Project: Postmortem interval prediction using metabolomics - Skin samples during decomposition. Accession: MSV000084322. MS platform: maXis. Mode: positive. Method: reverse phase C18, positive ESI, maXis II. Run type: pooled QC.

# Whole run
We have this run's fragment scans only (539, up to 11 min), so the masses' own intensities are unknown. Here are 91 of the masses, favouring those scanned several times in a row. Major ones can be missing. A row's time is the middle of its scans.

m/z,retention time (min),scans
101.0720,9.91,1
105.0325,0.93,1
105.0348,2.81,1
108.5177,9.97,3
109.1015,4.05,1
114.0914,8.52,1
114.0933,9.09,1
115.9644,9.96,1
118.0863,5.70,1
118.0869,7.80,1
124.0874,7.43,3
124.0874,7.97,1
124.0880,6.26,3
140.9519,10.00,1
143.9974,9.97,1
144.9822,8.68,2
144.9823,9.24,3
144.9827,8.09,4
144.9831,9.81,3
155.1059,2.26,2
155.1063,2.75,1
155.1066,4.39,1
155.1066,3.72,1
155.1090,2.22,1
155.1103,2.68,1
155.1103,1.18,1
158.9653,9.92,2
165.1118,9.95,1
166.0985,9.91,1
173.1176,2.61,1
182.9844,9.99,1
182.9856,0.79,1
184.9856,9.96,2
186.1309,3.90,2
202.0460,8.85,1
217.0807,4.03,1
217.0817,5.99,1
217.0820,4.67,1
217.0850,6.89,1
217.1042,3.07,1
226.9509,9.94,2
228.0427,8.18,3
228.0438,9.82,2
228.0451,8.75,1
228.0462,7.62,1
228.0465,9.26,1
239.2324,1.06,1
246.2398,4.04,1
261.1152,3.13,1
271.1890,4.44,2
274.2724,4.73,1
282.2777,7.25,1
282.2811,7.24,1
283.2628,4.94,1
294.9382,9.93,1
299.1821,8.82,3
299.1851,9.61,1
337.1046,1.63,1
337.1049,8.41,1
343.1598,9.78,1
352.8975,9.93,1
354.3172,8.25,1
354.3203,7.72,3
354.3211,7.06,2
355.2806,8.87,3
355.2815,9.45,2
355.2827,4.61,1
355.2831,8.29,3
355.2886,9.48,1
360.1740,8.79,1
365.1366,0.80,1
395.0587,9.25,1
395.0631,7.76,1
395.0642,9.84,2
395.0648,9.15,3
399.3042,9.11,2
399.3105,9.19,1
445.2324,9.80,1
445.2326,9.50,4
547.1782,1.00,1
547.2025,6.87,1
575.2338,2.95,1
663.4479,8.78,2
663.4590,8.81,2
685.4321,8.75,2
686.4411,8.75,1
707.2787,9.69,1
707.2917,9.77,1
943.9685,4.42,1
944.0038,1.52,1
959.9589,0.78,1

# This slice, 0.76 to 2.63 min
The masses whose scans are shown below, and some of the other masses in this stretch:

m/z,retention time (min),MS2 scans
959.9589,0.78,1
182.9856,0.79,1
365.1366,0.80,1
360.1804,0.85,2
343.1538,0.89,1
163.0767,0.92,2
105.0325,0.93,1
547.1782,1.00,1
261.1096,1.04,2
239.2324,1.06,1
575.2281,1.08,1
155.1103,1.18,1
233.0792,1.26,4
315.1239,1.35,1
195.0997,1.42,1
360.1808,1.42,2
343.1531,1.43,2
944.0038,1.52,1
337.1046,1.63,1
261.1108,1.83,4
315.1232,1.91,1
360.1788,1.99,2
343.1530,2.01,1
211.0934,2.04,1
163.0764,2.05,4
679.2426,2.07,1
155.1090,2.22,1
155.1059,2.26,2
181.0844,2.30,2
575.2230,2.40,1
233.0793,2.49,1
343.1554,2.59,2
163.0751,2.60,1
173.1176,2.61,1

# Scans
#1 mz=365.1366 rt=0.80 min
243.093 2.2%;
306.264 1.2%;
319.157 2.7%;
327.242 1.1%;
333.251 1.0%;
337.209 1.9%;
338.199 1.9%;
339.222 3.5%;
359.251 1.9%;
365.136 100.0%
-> Ion formula probably C20H22NaO5+. Another ion of the same compound would help confirm this.

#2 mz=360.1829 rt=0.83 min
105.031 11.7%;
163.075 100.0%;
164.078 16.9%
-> Likely Di(propylene glycol) dibenzoate, CC(COCC(C)OC(=O)c1ccccc1)OC(=O)c1ccccc1 or a close isomer (C20H22O5, [M+NH4]+). A better scan would help confirm this. Confidence 0.78.
Chance of each structure for C20H22O5 [M+NH4]+: Di(propylene glycol) dibenzoate, CC(COCC(C)OC(=O)c1ccccc1)OC(=O)c1ccccc1: 0.46; 2-(2-benzoyloxypropoxy)propyl benzoate, CC(COC(=O)c1ccccc1)OCC(C)OC(=O)c1ccccc1: 0.19; 2-(1-benzoyloxypropan-2-yloxy)propyl benzoate, CC(COC(=O)c1ccccc1)OC(C)COC(=O)c1ccccc1: 0.09; 3-(3-benzoyloxypropoxy)propyl benzoate, O=C(OCCCOCCCOC(=O)c1ccccc1)c1ccccc1: 0.08; not listed: 0.18
Peak formulas, by exact mass: 163.075 C10H11O2+

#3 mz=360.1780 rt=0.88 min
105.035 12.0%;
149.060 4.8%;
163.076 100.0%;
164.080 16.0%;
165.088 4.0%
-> Likely Di(propylene glycol) dibenzoate, CC(COCC(C)OC(=O)c1ccccc1)OC(=O)c1ccccc1 or a close isomer (C20H22O5, [M+NH4]+). A better scan would help confirm this. Confidence 0.79.
Chance of each structure for C20H22O5 [M+NH4]+: Di(propylene glycol) dibenzoate, CC(COCC(C)OC(=O)c1ccccc1)OC(=O)c1ccccc1: 0.46; 2-(2-benzoyloxypropoxy)propyl benzoate, CC(COC(=O)c1ccccc1)OCC(C)OC(=O)c1ccccc1: 0.19; 2-(1-benzoyloxypropan-2-yloxy)propyl benzoate, CC(COC(=O)c1ccccc1)OC(C)COC(=O)c1ccccc1: 0.09; 3-(3-benzoyloxypropoxy)propyl benzoate, O=C(OCCCOCCCOC(=O)c1ccccc1)c1ccccc1: 0.08; not listed: 0.18
Peak formulas, by exact mass: 105.035 C7H5O+; 149.060 C9H9O2+; 163.076 C10H11O2+

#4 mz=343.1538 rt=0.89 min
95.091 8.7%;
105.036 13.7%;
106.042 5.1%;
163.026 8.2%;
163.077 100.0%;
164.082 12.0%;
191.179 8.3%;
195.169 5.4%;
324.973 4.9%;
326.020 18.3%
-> Likely Di(propylene glycol) dibenzoate, CC(COCC(C)OC(=O)c1ccccc1)OC(=O)c1ccccc1 (C20H22O5, [M+H]+). A better scan would help confirm this. Confidence 0.76.
Chance of each structure for C20H22O5 [M+H]+: Di(propylene glycol) dibenzoate, CC(COCC(C)OC(=O)c1ccccc1)OC(=O)c1ccccc1: 0.76; 3-(3-benzoyloxypropoxy)propyl benzoate, O=C(OCCCOCCCOC(=O)c1ccccc1)c1ccccc1: 0.06; 2-(2-benzoyloxypropoxy)propyl benzoate, CC(COC(=O)c1ccccc1)OCC(C)OC(=O)c1ccccc1: 0.05; not listed: 0.13
Peak formulas, by exact mass: 163.077 C10H11O2+ (piece *CC(C)OC(=O)c1ccccc1)

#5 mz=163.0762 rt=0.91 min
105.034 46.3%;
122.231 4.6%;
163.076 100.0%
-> The ion is C10H11O2+. A better scan would help confirm this. Confidence 0.96.
Chance of each structure for C10H10O2 [M+H]+: Benzoylacetone, CC(=O)CC(=O)c1ccccc1: 0.26; Allyl benzoate, C=CCOC(=O)c1ccccc1: 0.18; not listed: 0.56
Peak formulas, by exact mass: 105.034 C7H5O+ (C3H6O lost); 163.076 C10H11O2+ precursor

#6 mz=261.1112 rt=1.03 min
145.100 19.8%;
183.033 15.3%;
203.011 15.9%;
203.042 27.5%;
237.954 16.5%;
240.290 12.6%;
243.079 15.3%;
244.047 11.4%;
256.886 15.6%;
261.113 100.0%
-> Ion formula probably C15H17O4+. A better scan would help confirm this.

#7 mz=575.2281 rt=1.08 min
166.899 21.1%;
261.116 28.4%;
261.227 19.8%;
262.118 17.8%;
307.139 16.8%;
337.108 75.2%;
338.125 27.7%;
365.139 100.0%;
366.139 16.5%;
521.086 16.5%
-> Ion C31H36NaO9+, likely [M+Na]+ of C31H36O9; structure open. A better scan would help confirm this. Confidence 0.71.

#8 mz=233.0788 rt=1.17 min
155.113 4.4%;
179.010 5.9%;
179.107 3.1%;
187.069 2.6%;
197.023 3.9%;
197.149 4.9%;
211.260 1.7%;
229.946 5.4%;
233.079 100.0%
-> Ion formula probably C11H14NaO4+. Another ion of the same compound would help confirm this.

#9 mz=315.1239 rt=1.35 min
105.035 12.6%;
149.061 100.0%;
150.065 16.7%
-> Likely Diethylene glycol dibenzoate, O=C(OCCOCCOC(=O)c1ccccc1)c1ccccc1 (C18H18O5, [M+H]+). Confidence 0.88.
Chance of each structure for C18H18O5 [M+H]+: Diethylene glycol dibenzoate, O=C(OCCOCCOC(=O)c1ccccc1)c1ccccc1: 0.88; not listed: 0.12
Peak formulas, by exact mass: 105.035 C7H5O+ benzoyl; 149.061 C9H9O2+ (piece *CCOC(=O)c1ccccc1)

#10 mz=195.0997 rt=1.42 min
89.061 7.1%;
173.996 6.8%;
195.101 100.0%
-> Ion formula probably C11H15O3+. A better scan would help confirm this. Confidence 0.75.
Chance of each structure for C11H14O3 [M+H]+: 4-(1,3-benzodioxol-5-yl)butan-2-ol, CC(O)CCc1ccc2c(c1)OCO2: 0.20; not listed: 0.80

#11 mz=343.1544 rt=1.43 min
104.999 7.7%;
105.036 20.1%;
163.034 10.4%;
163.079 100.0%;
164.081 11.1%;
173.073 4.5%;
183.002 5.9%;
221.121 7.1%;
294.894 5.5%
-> Ion formula probably C20H23O5+. A better scan would help confirm this. Much of the strong signal is not assigned to this ion.

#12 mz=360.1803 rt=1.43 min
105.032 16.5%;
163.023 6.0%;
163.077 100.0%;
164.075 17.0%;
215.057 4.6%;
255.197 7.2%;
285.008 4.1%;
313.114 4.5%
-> [M+NH4]+ of C20H22O5; best candidate, uncertain: Di(propylene glycol) dibenzoate, CC(COCC(C)OC(=O)c1ccccc1)OC(=O)c1ccccc1. Confidence 0.61.
Chance of each structure for C20H22O5 [M+NH4]+: Di(propylene glycol) dibenzoate, CC(COCC(C)OC(=O)c1ccccc1)OC(=O)c1ccccc1: 0.61; 2-(2-benzoyloxypropoxy)propyl benzoate, CC(COC(=O)c1ccccc1)OCC(C)OC(=O)c1ccccc1: 0.14; 2-(1-benzoyloxypropan-2-yloxy)propyl benzoate, CC(COC(=O)c1ccccc1)OC(C)COC(=O)c1ccccc1: 0.06; 3-(3-benzoyloxypropoxy)propyl benzoate, O=C(OCCCOCCCOC(=O)c1ccccc1)c1ccccc1: 0.04; not listed: 0.15
Peak formulas, by exact mass: 105.032 C7H5O+; 163.077 C10H11O2+

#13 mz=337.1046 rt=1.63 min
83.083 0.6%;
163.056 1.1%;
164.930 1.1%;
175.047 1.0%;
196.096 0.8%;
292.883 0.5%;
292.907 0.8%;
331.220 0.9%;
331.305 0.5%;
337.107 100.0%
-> Ion formula probably C20H17O5+. A better scan would help confirm this.

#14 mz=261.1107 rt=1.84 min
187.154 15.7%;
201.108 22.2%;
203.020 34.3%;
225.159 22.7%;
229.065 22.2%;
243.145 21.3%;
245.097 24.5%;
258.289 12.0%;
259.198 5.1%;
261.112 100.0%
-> The ion is C15H17O4+. A better scan would help confirm this. Much of the strong signal is not assigned to this ion.

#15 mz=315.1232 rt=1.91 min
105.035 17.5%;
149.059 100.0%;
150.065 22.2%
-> Likely Diethylene glycol dibenzoate, O=C(OCCOCCOC(=O)c1ccccc1)c1ccccc1 (C18H18O5, [M+H]+). Confidence 0.84.
Chance of each structure for C18H18O5 [M+H]+: Diethylene glycol dibenzoate, O=C(OCCOCCOC(=O)c1ccccc1)c1ccccc1: 0.84; not listed: 0.16
Peak formulas, by exact mass: 105.035 C7H5O+ benzoyl; 149.059 C9H9O2+ (piece *CCOC(=O)c1ccccc1)

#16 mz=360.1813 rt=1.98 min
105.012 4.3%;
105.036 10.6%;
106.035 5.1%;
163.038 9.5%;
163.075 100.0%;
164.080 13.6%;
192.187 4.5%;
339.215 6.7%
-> The ion is C20H26NO5+. A better scan would help confirm this. Confidence 0.93.
Peak formulas, by exact mass: 163.038 C9H7O3+; 163.075 C10H11O2+

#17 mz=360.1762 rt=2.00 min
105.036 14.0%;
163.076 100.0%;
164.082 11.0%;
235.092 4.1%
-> The ion is C20H26NO5+. A better scan would help confirm this. Confidence 0.91.
Peak formulas, by exact mass: 163.076 C10H11O2+

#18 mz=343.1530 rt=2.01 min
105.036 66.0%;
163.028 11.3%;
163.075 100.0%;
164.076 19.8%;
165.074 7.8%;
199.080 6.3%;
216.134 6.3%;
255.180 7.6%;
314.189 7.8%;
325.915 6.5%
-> Likely Di(propylene glycol) dibenzoate, CC(COCC(C)OC(=O)c1ccccc1)OC(=O)c1ccccc1 (C20H22O5, [M+H]+). A better scan would help confirm this. Confidence 0.72.
Chance of each structure for C20H22O5 [M+H]+: Di(propylene glycol) dibenzoate, CC(COCC(C)OC(=O)c1ccccc1)OC(=O)c1ccccc1: 0.72; 2-(2-benzoyloxypropoxy)propyl benzoate, CC(COC(=O)c1ccccc1)OCC(C)OC(=O)c1ccccc1: 0.12; 2-(1-benzoyloxypropan-2-yloxy)propyl benzoate, CC(COC(=O)c1ccccc1)OC(C)COC(=O)c1ccccc1: 0.03; not listed: 0.13
Peak formulas, by exact mass: 163.075 C10H11O2+ (piece *CC(C)OC(=O)c1ccccc1)

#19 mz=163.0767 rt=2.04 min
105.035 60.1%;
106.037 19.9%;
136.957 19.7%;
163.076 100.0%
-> The ion is C10H11O2+. A better scan would help confirm this. Confidence 0.95.
Chance of each structure: Benzoylacetone, CC(=O)CC(=O)c1ccccc1 as [M+H]+: 0.25; Allyl benzoate, C=CCOC(=O)c1ccccc1 as [M+H]+: 0.13; 3-hydroxypropyl benzoate, O=C(OCCCO)c1ccccc1 as [M+H-H2O]+: 0.03; not listed: 0.59
Peak formulas, by exact mass: 105.035 C7H5O+ (C3H6O lost); 163.076 C10H11O2+ precursor

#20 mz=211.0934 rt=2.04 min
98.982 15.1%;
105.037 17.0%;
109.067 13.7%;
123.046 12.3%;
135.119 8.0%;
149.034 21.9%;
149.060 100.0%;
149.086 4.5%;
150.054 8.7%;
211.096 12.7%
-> Likely 2-(2-Hydroxyethoxy)ethyl benzoate, O=C(OCCOCCO)c1ccccc1 (C11H14O4, [M+H]+). Confidence 0.75. Likely class: Benzene and substituted derivatives. A better scan would help confirm this.
Chance of each structure for C11H14O4 [M+H]+: 2-(2-Hydroxyethoxy)ethyl benzoate, O=C(OCCOCCO)c1ccccc1: 0.75; not listed: 0.25
Peak formulas, by exact mass: 149.060 C9H9O2+ (piece *CCOC(=O)c1ccccc1); 211.096 C11H15O4+ precursor

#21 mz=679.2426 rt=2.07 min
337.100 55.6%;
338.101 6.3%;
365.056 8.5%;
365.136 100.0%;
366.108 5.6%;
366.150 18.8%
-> Ion formula probably C35H35N8O5S+. A better scan would help confirm this. Confidence 0.69.
Chance of each structure for C35H34N8O5S [M+H]+: [C-]#[N+]C(=Cc1cc2c(s1)-c1ccc(N(C)CCOC(=O)NCc3ccc(COc4nc(N)nc5nc[nH]c45)cc3)cc1C2(C)C)C(=O)OC: 0.24; COC(=O)C(C#N)=Cc1cc2c(s1)-c1ccc(N(C)CCOC(=O)NCc3ccc(COc4nc(N)nc5nc[nH]c45)cc3)cc1C2(C)C: 0.07; not listed: 0.69

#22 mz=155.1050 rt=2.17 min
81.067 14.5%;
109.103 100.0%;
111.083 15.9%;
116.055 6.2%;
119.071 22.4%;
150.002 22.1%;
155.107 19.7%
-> Ion C9H15O2+, likely [M+H]+ of C9H14O2; structure open. A better scan would help confirm this. Confidence 0.76.
Peak formulas, by exact mass: 109.103 C8H13+ (CH2O2 lost); 155.107 C9H15O2+ precursor

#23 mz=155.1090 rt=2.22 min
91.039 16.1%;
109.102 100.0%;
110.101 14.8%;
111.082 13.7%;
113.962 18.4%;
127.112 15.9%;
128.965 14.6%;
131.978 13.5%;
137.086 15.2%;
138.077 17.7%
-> By mass alone: 111.082 C7H11O+, 109.102 C8H13+. No formula scored well. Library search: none.

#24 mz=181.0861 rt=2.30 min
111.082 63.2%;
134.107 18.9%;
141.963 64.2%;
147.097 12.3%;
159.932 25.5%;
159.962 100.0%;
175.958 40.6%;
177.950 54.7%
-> The ion is C10H13O3+. A better scan would help confirm this.

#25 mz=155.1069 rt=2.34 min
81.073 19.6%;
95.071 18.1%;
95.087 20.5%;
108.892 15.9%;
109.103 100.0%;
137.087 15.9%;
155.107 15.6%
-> Ion C9H15O2+, likely [M+H]+ of C9H14O2; structure open.

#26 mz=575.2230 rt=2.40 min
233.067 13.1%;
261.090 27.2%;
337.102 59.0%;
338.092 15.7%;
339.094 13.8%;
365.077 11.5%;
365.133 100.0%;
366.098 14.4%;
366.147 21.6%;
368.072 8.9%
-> Ion formula probably C31H36NaO9+. A better scan would help confirm this. Confidence 0.74.
Peak formulas, by exact mass: 233.067 C9H13O7+; 337.102 C18H18NaO5+; 365.133 C20H22NaO5+

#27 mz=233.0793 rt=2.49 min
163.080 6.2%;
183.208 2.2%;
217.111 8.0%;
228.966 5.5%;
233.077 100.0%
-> The ion is C11H14NaO4+. Another ion of the same compound would help confirm this.

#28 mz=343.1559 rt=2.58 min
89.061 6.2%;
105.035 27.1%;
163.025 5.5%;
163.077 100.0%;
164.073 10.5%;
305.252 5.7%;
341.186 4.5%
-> [M+H]+ of C20H22O5; best candidate, uncertain: Di(propylene glycol) dibenzoate, CC(COCC(C)OC(=O)c1ccccc1)OC(=O)c1ccccc1. A better scan would help confirm this. Confidence 0.58.
Chance of each structure for C20H22O5 [M+H]+: Di(propylene glycol) dibenzoate, CC(COCC(C)OC(=O)c1ccccc1)OC(=O)c1ccccc1: 0.58; 2-(2-benzoyloxypropoxy)propyl benzoate, CC(COC(=O)c1ccccc1)OCC(C)OC(=O)c1ccccc1: 0.08; not listed: 0.34
Peak formulas, by exact mass: 105.035 C7H5O+; 163.077 C10H11O2+

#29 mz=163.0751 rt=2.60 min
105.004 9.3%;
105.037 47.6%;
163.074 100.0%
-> The ion is C10H11O2+. A better scan would help confirm this.

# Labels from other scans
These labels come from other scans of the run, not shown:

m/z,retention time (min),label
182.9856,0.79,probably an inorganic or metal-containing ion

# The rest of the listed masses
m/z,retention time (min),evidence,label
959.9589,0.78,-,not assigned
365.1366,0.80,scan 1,tentatively C20H22NaO5+
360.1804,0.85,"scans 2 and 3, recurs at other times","likely Di(propylene glycol) dibenzoate or an isomer, C20H22O5 [M+NH4]+, usually a lab contaminant (perhaps background, or a peak's tail)"
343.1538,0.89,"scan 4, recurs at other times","likely Di(propylene glycol) dibenzoate, C20H22O5 [M+H]+, usually a lab contaminant (perhaps background, or a peak's tail)"
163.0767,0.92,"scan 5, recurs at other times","probably C10H11O2+ (perhaps background, or a peak's tail)"
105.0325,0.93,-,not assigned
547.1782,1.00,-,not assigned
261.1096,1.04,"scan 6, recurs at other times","tentatively C15H17O4+ (perhaps background, or a peak's tail)"
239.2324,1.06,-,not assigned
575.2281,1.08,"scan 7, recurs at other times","probably C31H36O9 [M+Na]+ (perhaps background, or a peak's tail)"
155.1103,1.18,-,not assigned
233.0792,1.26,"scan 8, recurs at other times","tentatively C11H14NaO4+ (perhaps background, or a peak's tail)"
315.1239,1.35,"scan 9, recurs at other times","likely Diethylene glycol dibenzoate, C18H18O5 [M+H]+, usually a lab contaminant (perhaps background, or a peak's tail)"
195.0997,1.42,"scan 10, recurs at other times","tentatively C11H15O3+ (perhaps background, or a peak's tail)"
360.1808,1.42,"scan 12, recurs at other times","tentatively Di(propylene glycol) dibenzoate, C20H22O5 [M+NH4]+, usually a lab contaminant (perhaps background, or a peak's tail)"
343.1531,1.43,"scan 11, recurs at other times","tentatively C20H23O5+ (the spectrum may be mixed) (perhaps background, or a peak's tail)"
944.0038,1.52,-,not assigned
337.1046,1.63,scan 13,tentatively C20H17O5+
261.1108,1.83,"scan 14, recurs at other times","probably C15H17O4+ (the spectrum may be mixed) (perhaps background, or a peak's tail)"
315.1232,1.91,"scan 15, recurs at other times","likely Diethylene glycol dibenzoate, C18H18O5 [M+H]+, usually a lab contaminant (perhaps background, or a peak's tail)"
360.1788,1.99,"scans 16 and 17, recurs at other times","probably C20H26NO5+ (perhaps background, or a peak's tail)"
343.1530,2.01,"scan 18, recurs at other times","likely Di(propylene glycol) dibenzoate, C20H22O5 [M+H]+, usually a lab contaminant (perhaps background, or a peak's tail)"
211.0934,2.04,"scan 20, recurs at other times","likely 2-(2-Hydroxyethoxy)ethyl benzoate, C11H14O4 [M+H]+, usually a lab contaminant (perhaps background, or a peak's tail)"
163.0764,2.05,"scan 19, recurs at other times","probably C10H11O2+ (perhaps background, or a peak's tail)"
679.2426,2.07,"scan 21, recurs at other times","tentatively C35H35N8O5S+ (perhaps background, or a peak's tail)"
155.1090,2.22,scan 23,not assigned
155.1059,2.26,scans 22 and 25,probably C9H14O2 [M+H]+
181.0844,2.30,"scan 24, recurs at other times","probably C10H13O3+ (perhaps background, or a peak's tail)"
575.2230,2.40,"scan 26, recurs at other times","tentatively C31H36NaO9+ (perhaps background, or a peak's tail)"
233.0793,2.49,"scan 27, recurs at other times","probably C11H14NaO4+ (perhaps background, or a peak's tail)"
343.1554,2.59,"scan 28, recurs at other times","tentatively Di(propylene glycol) dibenzoate, C20H22O5 [M+H]+, usually a lab contaminant (perhaps background, or a peak's tail)"
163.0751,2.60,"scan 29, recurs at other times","probably C10H11O2+ (perhaps background, or a peak's tail)"
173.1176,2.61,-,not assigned